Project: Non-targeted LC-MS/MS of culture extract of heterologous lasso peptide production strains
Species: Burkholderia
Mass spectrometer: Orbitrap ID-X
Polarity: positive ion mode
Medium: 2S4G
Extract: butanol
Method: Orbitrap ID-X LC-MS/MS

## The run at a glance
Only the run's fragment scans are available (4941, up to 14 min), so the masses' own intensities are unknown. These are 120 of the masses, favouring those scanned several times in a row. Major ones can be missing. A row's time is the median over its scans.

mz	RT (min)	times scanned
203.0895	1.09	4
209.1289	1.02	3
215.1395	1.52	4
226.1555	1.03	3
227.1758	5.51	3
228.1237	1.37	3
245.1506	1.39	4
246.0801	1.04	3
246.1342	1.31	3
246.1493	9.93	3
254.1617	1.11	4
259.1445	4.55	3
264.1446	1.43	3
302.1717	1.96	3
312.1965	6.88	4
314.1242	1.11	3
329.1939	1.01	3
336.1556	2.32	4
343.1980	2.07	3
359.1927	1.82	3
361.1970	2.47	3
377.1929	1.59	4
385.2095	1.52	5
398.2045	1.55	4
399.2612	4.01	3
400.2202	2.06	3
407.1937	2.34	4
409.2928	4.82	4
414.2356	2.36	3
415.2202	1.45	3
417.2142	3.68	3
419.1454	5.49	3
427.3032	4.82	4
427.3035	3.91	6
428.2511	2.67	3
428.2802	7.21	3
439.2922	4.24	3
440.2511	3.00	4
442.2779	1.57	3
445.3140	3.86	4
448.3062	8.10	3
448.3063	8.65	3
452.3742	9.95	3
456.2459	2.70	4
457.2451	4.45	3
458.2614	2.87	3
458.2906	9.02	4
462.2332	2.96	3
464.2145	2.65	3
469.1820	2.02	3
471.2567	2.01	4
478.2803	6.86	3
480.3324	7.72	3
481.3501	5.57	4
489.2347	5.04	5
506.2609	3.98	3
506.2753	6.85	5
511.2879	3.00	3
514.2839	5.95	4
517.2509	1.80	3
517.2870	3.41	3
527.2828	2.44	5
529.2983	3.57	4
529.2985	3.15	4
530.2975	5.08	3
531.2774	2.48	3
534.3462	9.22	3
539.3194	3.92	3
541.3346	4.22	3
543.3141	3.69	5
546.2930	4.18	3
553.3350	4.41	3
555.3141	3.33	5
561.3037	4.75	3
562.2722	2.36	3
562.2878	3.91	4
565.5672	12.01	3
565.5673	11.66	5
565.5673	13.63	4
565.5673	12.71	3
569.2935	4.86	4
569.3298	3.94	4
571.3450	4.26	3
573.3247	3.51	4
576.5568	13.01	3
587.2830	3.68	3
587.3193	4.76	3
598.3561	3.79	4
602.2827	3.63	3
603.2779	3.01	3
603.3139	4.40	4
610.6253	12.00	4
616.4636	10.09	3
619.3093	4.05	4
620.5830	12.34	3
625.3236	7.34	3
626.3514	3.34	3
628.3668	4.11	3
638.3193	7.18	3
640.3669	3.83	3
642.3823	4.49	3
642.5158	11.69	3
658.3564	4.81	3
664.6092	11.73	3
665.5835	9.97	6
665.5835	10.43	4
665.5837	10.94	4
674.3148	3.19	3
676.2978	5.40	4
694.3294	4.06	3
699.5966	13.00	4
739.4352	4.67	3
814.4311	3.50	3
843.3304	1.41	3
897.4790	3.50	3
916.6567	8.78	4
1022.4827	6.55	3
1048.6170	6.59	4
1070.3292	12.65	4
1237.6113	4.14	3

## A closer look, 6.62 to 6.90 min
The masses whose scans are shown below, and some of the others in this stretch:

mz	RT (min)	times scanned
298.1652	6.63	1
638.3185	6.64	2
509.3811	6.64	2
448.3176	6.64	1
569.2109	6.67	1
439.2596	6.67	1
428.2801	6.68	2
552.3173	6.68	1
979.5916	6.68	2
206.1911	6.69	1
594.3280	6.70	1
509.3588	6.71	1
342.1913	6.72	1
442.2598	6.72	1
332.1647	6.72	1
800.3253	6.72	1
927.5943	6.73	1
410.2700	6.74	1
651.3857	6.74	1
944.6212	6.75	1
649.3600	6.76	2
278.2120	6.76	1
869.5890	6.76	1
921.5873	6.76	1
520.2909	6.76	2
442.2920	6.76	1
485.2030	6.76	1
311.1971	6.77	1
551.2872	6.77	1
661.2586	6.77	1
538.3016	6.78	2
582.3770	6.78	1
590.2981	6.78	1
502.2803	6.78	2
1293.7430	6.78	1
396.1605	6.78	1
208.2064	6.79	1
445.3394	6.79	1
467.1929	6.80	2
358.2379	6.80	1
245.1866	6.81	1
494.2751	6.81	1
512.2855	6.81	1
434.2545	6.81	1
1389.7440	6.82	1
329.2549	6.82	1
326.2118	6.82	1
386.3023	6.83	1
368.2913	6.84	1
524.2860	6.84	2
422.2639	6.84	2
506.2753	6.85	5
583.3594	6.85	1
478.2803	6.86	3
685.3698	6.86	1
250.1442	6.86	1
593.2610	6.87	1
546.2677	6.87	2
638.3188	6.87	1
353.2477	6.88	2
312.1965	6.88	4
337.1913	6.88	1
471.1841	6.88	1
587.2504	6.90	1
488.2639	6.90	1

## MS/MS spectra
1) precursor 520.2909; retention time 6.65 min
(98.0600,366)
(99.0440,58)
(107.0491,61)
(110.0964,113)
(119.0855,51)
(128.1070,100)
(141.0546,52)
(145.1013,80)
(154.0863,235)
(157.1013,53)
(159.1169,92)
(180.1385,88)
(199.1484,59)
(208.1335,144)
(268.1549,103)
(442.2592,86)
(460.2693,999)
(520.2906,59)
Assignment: Ion C28H42NO8+, likely [M+H]+ of C28H41NO8; structure open.
Chance of each structure:
0.20 Thailanstatin D, CC(=O)OC(C)C=CC(=O)NC1CC(C)C(CC=C(C)C=CC2CC3(CO3)CC(CC(=O)O)O2)OC1C as [M+H]+
0.04 CC(=O)OC(C)C=CC(=O)NC1CC(C)C(CC=C(C)C=CC2OC(CC(=O)O)CC(CO)C2O)OC1C as [M+H-H2O]+
0.04 CC(=O)OC(C)C=CC(=O)NC1CC(C)C(CC=C(C)C=CC2OC(CC=O)CC3(CO3)C2O)OC1C as [M+H]+
0.72 none of these
Fragment ions:
98.0600 C5H8NO+
99.0440 C5H7O2+
107.0491 C7H7O+
110.0964 C7H12N+
119.0855 C9H11+
128.1070 C7H14NO+
141.0546 C7H9O3+
145.1013 C11H13+
154.0863 C8H12NO2+
157.1013 C12H13+
159.1169 C12H15+
180.1385 C11H18NO+
199.1484 C15H19+
208.1335 C12H18NO2+
268.1549 C14H22NO4+
442.2592 C26H36NO5+ loss of C2H6O3
460.2693 C26H38NO6+ loss of C2H4O2
520.2906 precursor

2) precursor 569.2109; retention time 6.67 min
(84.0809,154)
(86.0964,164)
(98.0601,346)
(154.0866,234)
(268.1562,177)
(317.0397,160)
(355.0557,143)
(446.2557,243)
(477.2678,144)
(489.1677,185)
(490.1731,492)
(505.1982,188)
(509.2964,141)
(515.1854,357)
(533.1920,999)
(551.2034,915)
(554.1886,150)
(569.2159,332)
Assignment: By mass alone: 154.0866 C8H12NO2+, 98.0601 C5H8NO+, 86.0964 C5H12N+, 84.0809 C5H10N+. Commonly read as 86.0964 (leucine or isoleucine immonium), 84.0809 (lysine or pipecolate immonium), though other structures fit. Formula: undetermined. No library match.

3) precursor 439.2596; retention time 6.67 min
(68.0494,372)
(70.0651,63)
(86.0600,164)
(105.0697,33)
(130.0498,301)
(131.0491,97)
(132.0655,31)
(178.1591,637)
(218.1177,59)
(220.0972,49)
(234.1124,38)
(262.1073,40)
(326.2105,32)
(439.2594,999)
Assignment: Best ion formula, uncertain: C26H35N2O4+.
Fragment ions:
68.0494 C4H6N+
70.0651 C4H8N+
86.0600 C4H8NO+
105.0697 C8H9+
130.0498 C5H8NO3+
131.0491 C9H7O+
132.0655 C5H10NO3+
178.1591 C12H20N+
218.1177 C13H16NO2+
220.0972 C12H14NO3+
234.1124 C13H16NO3+
262.1073 C14H16NO4+ loss of C12H19N
326.2105 C21H28NO2+ loss of C5H7NO2
439.2594 precursor

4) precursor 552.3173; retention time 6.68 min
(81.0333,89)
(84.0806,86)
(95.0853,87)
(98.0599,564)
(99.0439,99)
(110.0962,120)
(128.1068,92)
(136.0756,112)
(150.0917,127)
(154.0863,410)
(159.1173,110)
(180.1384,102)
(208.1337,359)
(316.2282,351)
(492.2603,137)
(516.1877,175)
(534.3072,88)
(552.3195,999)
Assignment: [M+H]+ of C29H45NO9; a weak lead is COC(=O)CC1CC(C)(O)C(O)C(C=CC(C)=CCC2OC(C)C(NC(=O)C=CC(C)OC(C)=O)CC2C)O1 or something close to it.
Fragment ions:
81.0333 C5H5O+
84.0806 C5H10N+
95.0853 C7H11+
98.0599 C5H8NO+
99.0439 C5H7O2+
110.0962 C7H12N+
128.1068 C7H14NO+
136.0756 C8H10NO+
150.0917 C9H12NO+
154.0863 C8H12NO2+
159.1173 C12H15+
180.1384 C11H18NO+
208.1337 C12H18NO2+
316.2282 C20H30NO2+
492.2603 C26H38NO8+ loss of C3H8O
534.3072 C29H44NO8+ loss of H2O
552.3195 precursor

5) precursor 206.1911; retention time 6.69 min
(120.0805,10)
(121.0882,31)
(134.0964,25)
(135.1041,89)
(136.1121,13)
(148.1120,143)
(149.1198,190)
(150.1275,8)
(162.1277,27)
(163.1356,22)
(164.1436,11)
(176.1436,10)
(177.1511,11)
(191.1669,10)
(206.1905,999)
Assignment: Ion C14H24N+, likely [M+H]+ of C14H23N; structure open.
Fragment ions:
120.0805 C8H10N+ loss of C6H14
121.0882 C8H11N+•
134.0964 C9H12N+ loss of C5H12
135.1041 C9H13N+•
136.1121 C9H14N+ loss of C5H10
148.1120 C10H14N+ loss of C4H10
149.1198 C10H15N+•
150.1275 C10H16N+ loss of C4H8
162.1277 C11H16N+ loss of C3H8
163.1356 C11H17N+•
164.1436 C11H18N+ loss of C3H6
176.1436 C12H18N+ loss of C2H6
206.1905 precursor

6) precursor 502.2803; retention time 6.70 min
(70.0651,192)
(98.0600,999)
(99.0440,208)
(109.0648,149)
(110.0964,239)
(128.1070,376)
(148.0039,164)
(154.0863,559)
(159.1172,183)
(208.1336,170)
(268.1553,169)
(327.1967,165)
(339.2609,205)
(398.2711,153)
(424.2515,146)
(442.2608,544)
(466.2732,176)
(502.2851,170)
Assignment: Comes out with scan 1, and together they fit one molecule, C28H41NO8, as [M+H]+ there and [M+H-H2O]+ here. That would make the ion C28H40NO7+.
Chance of each structure for C28H41NO8 [M+H-H2O]+:
0.19 Thailanstatin D, CC(=O)OC(C)C=CC(=O)NC1CC(C)C(CC=C(C)C=CC2CC3(CO3)CC(CC(=O)O)O2)OC1C
0.07 CC(=O)OC(C)C=CC(=O)NC1CC(C)C(CC=C(C)C=CC2OC(CC=O)CC3(CO3)C2O)OC1C
0.06 Spliceostatin D, C=C1CC(CC(=O)O)OC(C=CC(C)=CCC2OC(C)C(NC(=O)C=CC(C)OC(C)=O)CC2C)C1O
0.68 none of these
Fragment ions:
70.0651 C4H8N+
98.0600 C5H8NO+
99.0440 C5H7O2+
109.0648 C7H9O+
110.0964 C7H12N+
128.1070 C7H14NO+
154.0863 C8H12NO2+
159.1172 C12H15+
208.1336 C12H18NO2+
268.1553 C14H22NO4+
327.1967 C21H27O3+ loss of C7H13NO4
502.2851 precursor

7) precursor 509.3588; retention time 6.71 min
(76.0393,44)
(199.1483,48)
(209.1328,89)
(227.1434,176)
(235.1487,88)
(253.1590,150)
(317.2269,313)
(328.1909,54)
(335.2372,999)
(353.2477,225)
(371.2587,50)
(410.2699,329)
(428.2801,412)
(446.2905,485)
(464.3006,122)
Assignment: Best ion formula, uncertain: C28H49N2O6+.
Fragment ions:
76.0393 C2H6NO2+
199.1483 C15H19+
209.1328 C16H17+
227.1434 C16H19O+
235.1487 C18H19+
253.1590 C18H21O+
410.2699 C26H36NO3+
428.2801 C26H38NO4+
446.2905 C26H40NO5+
464.3006 C26H42NO6+ loss of C2H7N

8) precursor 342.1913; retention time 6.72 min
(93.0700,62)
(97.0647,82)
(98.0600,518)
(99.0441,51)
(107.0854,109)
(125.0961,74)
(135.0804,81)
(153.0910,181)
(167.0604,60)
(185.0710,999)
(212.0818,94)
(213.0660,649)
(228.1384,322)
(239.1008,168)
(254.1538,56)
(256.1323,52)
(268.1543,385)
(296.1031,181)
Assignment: By mass alone: 135.0804 C9H11O+, 125.0961 C8H13O+, 107.0854 C8H11+, 99.0441 C5H7O2+, 98.0600 C5H8NO+, 97.0647 C6H9O+, 93.0700 C7H9+. Formula: undetermined. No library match.

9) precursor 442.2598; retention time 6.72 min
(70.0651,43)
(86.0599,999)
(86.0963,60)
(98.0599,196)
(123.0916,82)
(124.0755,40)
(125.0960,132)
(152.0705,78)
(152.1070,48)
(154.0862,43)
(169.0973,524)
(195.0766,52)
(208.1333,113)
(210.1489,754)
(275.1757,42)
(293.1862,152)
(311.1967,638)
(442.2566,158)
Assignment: Best ion formula, uncertain: C26H36NO5+. A better scan would help confirm this.
Fragment ions:
70.0651 C4H8N+
86.0599 C4H8NO+
86.0963 C5H12N+
98.0599 C5H8NO+
124.0755 C7H10NO+
125.0960 C8H13O+
152.0705 C8H10NO2+
152.1070 C9H14NO+
154.0862 C8H12NO2+
208.1333 C12H18NO2+
210.1489 C12H20NO2+
442.2566 precursor

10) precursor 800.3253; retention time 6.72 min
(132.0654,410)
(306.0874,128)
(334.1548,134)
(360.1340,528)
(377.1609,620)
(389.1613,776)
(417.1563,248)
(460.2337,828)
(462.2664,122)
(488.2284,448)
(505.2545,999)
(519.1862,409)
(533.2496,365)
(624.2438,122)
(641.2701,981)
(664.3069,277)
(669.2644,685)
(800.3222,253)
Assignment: By mass alone: 132.0654 C5H10NO3+. Formula: undetermined. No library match.

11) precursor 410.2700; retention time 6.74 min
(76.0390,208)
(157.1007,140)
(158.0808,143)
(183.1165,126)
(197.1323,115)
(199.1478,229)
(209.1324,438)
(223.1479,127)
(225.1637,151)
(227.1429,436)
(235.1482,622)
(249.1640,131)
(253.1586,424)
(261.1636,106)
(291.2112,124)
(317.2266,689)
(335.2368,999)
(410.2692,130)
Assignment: Best ion formula, uncertain: C26H36NO3+.
Fragment ions:
76.0390 C2H6NO2+
157.1007 C12H13+
158.0808 C7H12NO3+
183.1165 C14H15+
197.1323 C15H17+
199.1478 C15H19+
209.1324 C16H17+
223.1479 C17H19+ loss of C9H17NO3
225.1637 C17H21+ loss of C9H15NO3
227.1429 C16H19O+ loss of C10H17NO2
235.1482 C18H19+ loss of C8H17NO3
249.1640 C19H21+ loss of C7H15NO3
253.1586 C18H21O+ loss of C8H15NO2
261.1636 C20H21+ loss of C6H15NO3
291.2112 C22H27+ loss of C4H9NO3
317.2266 C24H29+ loss of C2H7NO3
335.2368 C24H31O+ loss of C2H5NO2
410.2692 precursor

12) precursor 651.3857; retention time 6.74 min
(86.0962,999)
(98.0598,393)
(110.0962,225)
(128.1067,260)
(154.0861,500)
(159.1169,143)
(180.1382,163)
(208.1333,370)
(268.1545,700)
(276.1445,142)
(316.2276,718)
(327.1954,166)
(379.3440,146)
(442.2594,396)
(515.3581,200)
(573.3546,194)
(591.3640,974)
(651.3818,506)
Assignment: Best ion formula, uncertain: C34H55N2O10+.
Fragment ions:
86.0962 C5H12N+
98.0598 C5H8NO+
110.0962 C7H12N+
128.1067 C7H14NO+
154.0861 C8H12NO2+
159.1169 C12H15+
180.1382 C11H18NO+
208.1333 C12H18NO2+
268.1545 C14H22NO4+
276.1445 C12H22NO6+
316.2276 C20H30NO2+
327.1954 C21H27O3+
442.2594 C26H36NO5+
515.3581 C28H51O8+ loss of C6H4N2O2
573.3546 C32H49N2O7+ loss of C2H6O3
591.3640 C32H51N2O8+ loss of C2H4O2
651.3818 precursor

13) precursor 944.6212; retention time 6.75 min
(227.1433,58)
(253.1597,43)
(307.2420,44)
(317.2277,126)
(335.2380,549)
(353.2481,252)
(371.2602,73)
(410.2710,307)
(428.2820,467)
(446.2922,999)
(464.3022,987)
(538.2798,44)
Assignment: Ion C52H86N3O12+, likely [2M+NH4]+ of C26H41NO6; structure open. Another ion of the same compound would help confirm this.
Fragment ions:
227.1433 C16H19O+
253.1597 C18H21O+
307.2420 C23H31+
317.2277 C24H29+
335.2380 C24H31O+
353.2481 C24H33O2+
410.2710 C29H34N2+•
428.2820 C29H36N2O+•
446.2922 C29H38N2O2+•
464.3022 C26H42NO6+
538.2798 C31H40NO7+

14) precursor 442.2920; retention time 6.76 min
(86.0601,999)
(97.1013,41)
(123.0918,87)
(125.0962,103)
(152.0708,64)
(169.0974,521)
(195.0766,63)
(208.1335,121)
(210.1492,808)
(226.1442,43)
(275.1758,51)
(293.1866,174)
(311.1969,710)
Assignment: Best ion formula, uncertain: C22H40N3O6+.
Fragment ions:
86.0601 C4H8NO+
97.1013 C7H13+
123.0918 C7H11N2+
125.0962 C8H13O+
152.0708 C8H10NO2+
169.0974 C8H13N2O2+
195.0766 C9H11N2O3+
208.1335 C12H18NO2+
210.1492 C12H20NO2+
226.1442 C12H20NO3+
293.1866 C16H25N2O3+ loss of C6H15NO3
311.1969 C16H27N2O4+ loss of C6H13NO2

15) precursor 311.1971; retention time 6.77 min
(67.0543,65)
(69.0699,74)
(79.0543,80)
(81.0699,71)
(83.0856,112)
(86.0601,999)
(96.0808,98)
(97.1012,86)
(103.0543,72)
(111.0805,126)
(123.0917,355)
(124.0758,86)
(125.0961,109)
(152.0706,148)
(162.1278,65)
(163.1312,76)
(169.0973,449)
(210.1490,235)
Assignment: Best ion formula, uncertain: C16H27N2O4+.
Fragment ions:
67.0543 C5H7+
69.0699 C5H9+
79.0543 C6H7+
81.0699 C6H9+
83.0856 C6H11+
86.0601 C4H8NO+
96.0808 C6H10N+
97.1012 C7H13+
103.0543 C8H7+
111.0805 C7H11O+
123.0917 C7H11N2+ loss of C9H16O4
124.0758 C7H10NO+ loss of C9H17NO3
152.0706 C8H10NO2+ loss of C8H17NO2
162.1278 C11H16N+ loss of C5H11NO4
169.0973 C8H13N2O2+ loss of C8H14O2
210.1490 C12H20NO2+ loss of C4H7NO2

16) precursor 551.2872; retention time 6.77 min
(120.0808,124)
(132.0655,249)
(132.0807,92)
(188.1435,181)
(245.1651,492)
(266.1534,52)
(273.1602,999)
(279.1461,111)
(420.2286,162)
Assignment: By mass alone: 132.0807 C9H10N+, 132.0655 C5H10NO3+, 120.0808 C8H10N+. Tentative formulas, best first: C30H39N4O6+, score 0.22. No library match.

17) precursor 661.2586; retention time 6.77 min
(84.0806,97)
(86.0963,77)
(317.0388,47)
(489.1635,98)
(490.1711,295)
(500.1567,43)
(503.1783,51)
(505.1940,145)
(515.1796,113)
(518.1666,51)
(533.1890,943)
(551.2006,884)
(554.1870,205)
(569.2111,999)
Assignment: By mass alone: 86.0963 C5H12N+, 84.0806 C5H10N+. Formula: undetermined. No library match.

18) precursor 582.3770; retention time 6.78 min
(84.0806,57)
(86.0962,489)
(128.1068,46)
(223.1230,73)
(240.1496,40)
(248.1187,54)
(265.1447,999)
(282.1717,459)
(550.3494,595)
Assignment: Mass differences fit CH4O to 550.3494. By mass alone: 86.0962 C5H12N+, 84.0806 C5H10N+. Commonly read as 86.0962 (leucine or isoleucine immonium), though other structures fit. Formula: undetermined. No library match.

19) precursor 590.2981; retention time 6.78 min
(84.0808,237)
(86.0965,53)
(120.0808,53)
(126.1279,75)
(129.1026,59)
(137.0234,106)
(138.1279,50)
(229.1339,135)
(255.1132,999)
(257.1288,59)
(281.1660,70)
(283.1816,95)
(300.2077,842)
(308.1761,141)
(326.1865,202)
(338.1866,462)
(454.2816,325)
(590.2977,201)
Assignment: Best ion formula, uncertain: C32H40N5O6+.
Fragment ions:
84.0808 C5H10N+
86.0965 C5H12N+
120.0808 C8H10N+
126.1279 C8H16N+
129.1026 C6H13N2O+
137.0234 C7H5O3+
138.1279 C9H16N+
229.1339 C14H17N2O+
255.1132 C15H15N2O2+
257.1288 C15H17N2O2+
281.1660 C18H21N2O+
283.1816 C18H23N2O+
300.2077 C18H26N3O+
308.1761 C19H22N3O+
326.1865 C19H24N3O2+
338.1866 C20H24N3O2+
454.2816 C25H36N5O3+ loss of C7H4O3
590.2977 precursor

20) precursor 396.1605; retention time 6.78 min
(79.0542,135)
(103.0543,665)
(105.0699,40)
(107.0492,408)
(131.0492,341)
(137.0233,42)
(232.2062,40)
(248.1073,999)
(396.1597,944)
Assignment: Tentative formulas, best first: C26H22NO3+, score 0.67. Assuming C26H22NO3+: assigned product ions: 248.1073 C17H14NO+, 137.0233 C7H5O3+, 131.0492 C9H7O+, 107.0492 C7H7O+, 105.0699 C8H9+, 103.0543 C8H7+, 79.0542 C6H7+. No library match.

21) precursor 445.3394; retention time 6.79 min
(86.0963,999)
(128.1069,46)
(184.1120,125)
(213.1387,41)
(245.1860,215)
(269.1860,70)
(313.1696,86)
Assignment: Tentative formulas, best first: C22H45N4O5+, score 0.51. Top candidate: [M+H]+ of C22H44N4O5. Assuming C22H45N4O5+: assigned ions: 269.1860 C14H25N2O3+, 245.1860 C12H25N2O3+, 213.1387 C14H17N2+, 184.1120 C13H14N+, 128.1069 C7H14NO+, 86.0963 C5H12N+. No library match.

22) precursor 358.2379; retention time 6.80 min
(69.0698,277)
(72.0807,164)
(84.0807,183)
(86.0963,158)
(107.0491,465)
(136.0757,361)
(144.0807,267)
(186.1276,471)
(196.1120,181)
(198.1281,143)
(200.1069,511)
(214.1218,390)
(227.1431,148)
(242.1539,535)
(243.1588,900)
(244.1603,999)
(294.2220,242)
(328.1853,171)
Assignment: Mass differences fit CH2O2 + H2O to 294.2220. By mass alone: 144.0807 C10H10N+, 136.0757 C8H10NO+, 107.0491 C7H7O+, 86.0963 C5H12N+, 84.0807 C5H10N+, 72.0807 C4H10N+, 69.0698 C5H9+. Commonly read as 136.0757 (tyrosine immonium), 86.0963 (leucine or isoleucine immonium), 84.0807 (lysine or pipecolate immonium), though other structures fit. Formula: undetermined. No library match.

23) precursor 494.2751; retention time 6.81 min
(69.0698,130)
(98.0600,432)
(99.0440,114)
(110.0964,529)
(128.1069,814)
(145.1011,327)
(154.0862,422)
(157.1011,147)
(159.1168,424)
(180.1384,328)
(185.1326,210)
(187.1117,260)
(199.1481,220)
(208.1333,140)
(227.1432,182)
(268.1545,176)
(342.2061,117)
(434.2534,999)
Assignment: Ion C26H40NO8+, likely [M+H]+ of C26H39NO8; structure open.
Fragment ions:
69.0698 C5H9+
98.0600 C5H8NO+
99.0440 C5H7O2+
110.0964 C7H12N+
128.1069 C7H14NO+
145.1011 C11H13+
154.0862 C8H12NO2+
157.1011 C12H13+
159.1168 C12H15+
180.1384 C11H18NO+
185.1326 C14H17+
187.1117 C13H15O+
199.1481 C15H19+
208.1333 C12H18NO2+
227.1432 C16H19O+
268.1545 C14H22NO4+
342.2061 C21H28NO3+ loss of C5H12O5
434.2534 C24H36NO6+ loss of C2H4O2

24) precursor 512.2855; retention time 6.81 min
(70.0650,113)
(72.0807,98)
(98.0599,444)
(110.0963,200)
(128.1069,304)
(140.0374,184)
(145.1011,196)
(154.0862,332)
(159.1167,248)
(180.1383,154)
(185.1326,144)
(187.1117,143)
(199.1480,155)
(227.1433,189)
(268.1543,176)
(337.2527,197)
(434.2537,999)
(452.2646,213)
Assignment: Best ion formula, uncertain: C26H42NO9+.
Fragment ions:
70.0650 C4H8N+
72.0807 C4H10N+
98.0599 C5H8NO+
110.0963 C7H12N+
128.1069 C7H14NO+
145.1011 C11H13+
154.0862 C8H12NO2+
159.1167 C12H15+
180.1383 C11H18NO+
185.1326 C14H17+
187.1117 C13H15O+
199.1480 C15H19+
227.1433 C16H19O+
268.1543 C14H22NO4+
337.2527 C24H33O+
434.2537 C24H36NO6+ loss of C2H6O3
452.2646 C24H38NO7+ loss of C2H4O2

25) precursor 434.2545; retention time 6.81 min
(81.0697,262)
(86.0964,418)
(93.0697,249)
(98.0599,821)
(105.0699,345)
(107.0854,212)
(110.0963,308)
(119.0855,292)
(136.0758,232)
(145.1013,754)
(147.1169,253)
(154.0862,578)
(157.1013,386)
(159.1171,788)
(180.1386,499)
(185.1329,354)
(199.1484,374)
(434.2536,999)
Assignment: Best ion formula, uncertain: C24H36NO6+. A better scan would help confirm this.
Fragment ions:
81.0697 C6H9+
86.0964 C5H12N+
93.0697 C7H9+
98.0599 C5H8NO+
105.0699 C8H9+
107.0854 C8H11+
110.0963 C7H12N+
119.0855 C9H11+
136.0758 C8H10NO+
145.1013 C11H13+
147.1169 C11H15+
154.0862 C8H12NO2+
157.1013 C12H13+
159.1171 C12H15+
180.1386 C11H18NO+
185.1329 C14H17+
199.1484 C15H19+
434.2536 precursor

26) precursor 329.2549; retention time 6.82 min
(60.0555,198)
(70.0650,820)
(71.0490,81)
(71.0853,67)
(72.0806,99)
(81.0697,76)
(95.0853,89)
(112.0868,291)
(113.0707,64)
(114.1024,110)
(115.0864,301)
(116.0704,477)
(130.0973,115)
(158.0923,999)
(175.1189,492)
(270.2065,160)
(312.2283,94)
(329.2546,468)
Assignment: Neutral formula C16H32N4O3 ([M+H]+); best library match C10:0 N-Acyl Arginine, SMILES CCCCCCCCCC(=O)NC(CCCN=C(N)N)C(=O)O.
Fragment ions:
70.0650 C4H8N+
71.0490 C4H7O+
71.0853 C5H11+ from *CCCCC
72.0806 C4H10N+
81.0697 C6H9+
95.0853 C7H11+
112.0868 C5H10N3+
113.0707 C5H9N2O+
114.1024 C5H12N3+
115.0864 C5H11N2O+
116.0704 C5H10NO2+
130.0973 C5H12N3O+ loss of C11H21NO2
158.0923 C6H12N3O2+ from *C(CCCN=C(N)N)C(=O)O
175.1189 C6H15N4O2+ from *NC(CCCN=C(N)N)C(=O)O
270.2065 C15H28NO3+ from *CCCC(NC(=O)CCCCCCCCC)C(=O)O
312.2283 C16H30N3O3+ loss of NH3
329.2546 precursor

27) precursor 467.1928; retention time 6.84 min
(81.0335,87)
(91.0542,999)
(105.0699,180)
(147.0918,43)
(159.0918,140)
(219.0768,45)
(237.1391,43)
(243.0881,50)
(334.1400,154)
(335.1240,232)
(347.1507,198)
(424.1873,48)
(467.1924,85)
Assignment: Ion C24H27N4O6+, likely [M+H]+ of C24H26N4O6; structure open. Likely class: Pteridines and derivatives.
Fragment ions:
81.0335 C5H5O+
91.0542 C7H7+
105.0699 C8H9+
147.0918 C9H11N2+
159.0918 C10H11N2+
219.0768 C11H11N2O3+
237.1391 C16H17N2+
243.0881 C12H11N4O2+
334.1400 C16H20N3O5+ loss of C8H7NO
335.1240 C16H19N2O6+ loss of C8H8N2
347.1507 C20H19N4O2+ loss of C4H8O4
424.1873 C23H26N3O5+ loss of HNCO
467.1924 precursor

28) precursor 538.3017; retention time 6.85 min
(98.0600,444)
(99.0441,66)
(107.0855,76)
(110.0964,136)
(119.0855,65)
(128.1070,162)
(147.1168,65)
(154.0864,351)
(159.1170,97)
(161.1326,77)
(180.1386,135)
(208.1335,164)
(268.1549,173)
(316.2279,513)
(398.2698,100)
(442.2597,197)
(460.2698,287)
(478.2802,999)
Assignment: The ion is C28H44NO9+.
Fragment ions:
98.0600 C5H8NO+
99.0441 C5H7O2+
107.0855 C8H11+
110.0964 C7H12N+
119.0855 C9H11+
128.1070 C7H14NO+
147.1168 C11H15+
154.0864 C8H12NO2+
159.1170 C12H15+
161.1326 C12H17+
180.1386 C11H18NO+
208.1335 C12H18NO2+
268.1549 C14H22NO4+
316.2279 C20H30NO2+
398.2698 C25H36NO3+ loss of C3H8O6
442.2597 C26H36NO5+
460.2698 C26H38NO6+ loss of C2H6O3
478.2802 C26H40NO7+ loss of C2H4O2

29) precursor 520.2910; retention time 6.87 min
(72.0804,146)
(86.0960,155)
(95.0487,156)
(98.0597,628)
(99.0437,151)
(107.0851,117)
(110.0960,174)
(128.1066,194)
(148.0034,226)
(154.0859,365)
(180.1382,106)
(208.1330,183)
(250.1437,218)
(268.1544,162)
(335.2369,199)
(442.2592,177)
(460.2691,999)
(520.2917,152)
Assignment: The ion is C28H42NO8+.
Fragment ions:
72.0804 C4H10N+
86.0960 C5H12N+
95.0487 C6H7O+
98.0597 C5H8NO+
99.0437 C5H7O2+
107.0851 C8H11+
110.0960 C7H12N+
128.1066 C7H14NO+
154.0859 C8H12NO2+
180.1382 C11H18NO+
208.1330 C12H18NO2+
250.1437 C14H20NO3+
268.1544 C14H22NO4+
335.2369 C24H31O+ loss of C4H11NO7
442.2592 C26H36NO5+ loss of C2H6O3
460.2691 C26H38NO6+ loss of C2H4O2
520.2917 precursor

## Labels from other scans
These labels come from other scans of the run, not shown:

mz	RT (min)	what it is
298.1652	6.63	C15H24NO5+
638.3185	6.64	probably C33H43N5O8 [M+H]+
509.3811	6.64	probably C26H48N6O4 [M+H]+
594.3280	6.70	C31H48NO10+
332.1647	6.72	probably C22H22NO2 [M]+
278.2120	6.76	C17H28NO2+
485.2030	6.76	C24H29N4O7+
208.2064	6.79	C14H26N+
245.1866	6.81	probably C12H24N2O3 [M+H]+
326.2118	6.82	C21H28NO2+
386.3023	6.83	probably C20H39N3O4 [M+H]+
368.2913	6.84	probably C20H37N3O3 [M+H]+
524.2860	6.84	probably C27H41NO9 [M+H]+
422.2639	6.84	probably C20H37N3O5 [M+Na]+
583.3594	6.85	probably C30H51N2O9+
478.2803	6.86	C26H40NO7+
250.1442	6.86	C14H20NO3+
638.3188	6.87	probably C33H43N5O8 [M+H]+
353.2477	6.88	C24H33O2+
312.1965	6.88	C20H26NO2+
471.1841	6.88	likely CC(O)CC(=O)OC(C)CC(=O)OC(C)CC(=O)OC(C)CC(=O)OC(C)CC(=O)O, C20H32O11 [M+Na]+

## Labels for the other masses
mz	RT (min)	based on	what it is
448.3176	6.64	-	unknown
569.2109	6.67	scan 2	unknown
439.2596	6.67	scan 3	tentatively C26H35N2O4+
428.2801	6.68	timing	probably [M+H-2H2O]+ of the molecule that gives 944.6212 (C26H41NO6)
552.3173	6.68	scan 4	tentatively COC(=O)CC1CC(C)(O)C(O)C(C=CC(C)=CCC2OC(C)C(NC(=O)C=CC(C)OC(C)=O)CC2C)O1 or an isomer, C29H45NO9 [M+H]+
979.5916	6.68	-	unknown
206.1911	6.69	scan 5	probably C14H23N [M+H]+
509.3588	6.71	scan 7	tentatively C28H49N2O6+
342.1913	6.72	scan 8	unknown
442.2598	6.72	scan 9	tentatively C26H36NO5+
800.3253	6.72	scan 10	unknown
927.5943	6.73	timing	probably [2M+H]+ of the molecule that gives 944.6212 (C26H41NO6)
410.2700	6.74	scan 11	tentatively C26H36NO3+
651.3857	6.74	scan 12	tentatively C34H55N2O10+
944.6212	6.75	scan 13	probably C26H41NO6 [2M+NH4]+
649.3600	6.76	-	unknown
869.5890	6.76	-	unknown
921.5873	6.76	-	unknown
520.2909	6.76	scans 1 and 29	probably C28H41NO8 [M+H]+
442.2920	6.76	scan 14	tentatively C22H40N3O6+
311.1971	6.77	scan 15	tentatively C16H27N2O4+
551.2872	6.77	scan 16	unknown
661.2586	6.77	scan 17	unknown
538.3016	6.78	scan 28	C28H44NO9+
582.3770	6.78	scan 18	unknown
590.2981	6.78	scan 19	tentatively C32H40N5O6+
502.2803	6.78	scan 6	probably C28H41NO8 [M+H-H2O]+
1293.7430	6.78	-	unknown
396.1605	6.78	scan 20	unknown
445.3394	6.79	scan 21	unknown
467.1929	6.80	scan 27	probably C24H26N4O6 [M+H]+
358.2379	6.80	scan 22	unknown
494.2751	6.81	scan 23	probably C26H39NO8 [M+H]+
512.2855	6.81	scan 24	tentatively C26H42NO9+
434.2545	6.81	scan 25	tentatively C24H36NO6+
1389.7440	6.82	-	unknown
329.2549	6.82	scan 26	putatively C10:0 N-Acyl Arginine, C16H32N4O3 [M+H]+
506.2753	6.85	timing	probably [M+H-H2O]+ of the molecule that gives 524.2860 (C27H41NO9)
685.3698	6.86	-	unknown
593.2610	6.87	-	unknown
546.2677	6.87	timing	probably [M+Na]+ of the molecule that gives 524.2860 (C27H41NO9)
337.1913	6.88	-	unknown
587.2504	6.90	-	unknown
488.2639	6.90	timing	probably [M+H-2H2O]+ of the molecule that gives 524.2860 (C27H41NO9)

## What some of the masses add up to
- At 6.75 min, 3 masses probably come from one molecule, C26H41NO6: 944.6212 [2M+NH4]+, 428.2801 [M+H-2H2O]+ and 927.5943 [2M+H]+.
- At 6.84 min, 4 masses probably come from one molecule, C27H41NO9: 524.2860 [M+H]+, 546.2677 [M+Na]+, 506.2753 [M+H-H2O]+ and 488.2639 [M+H-2H2O]+.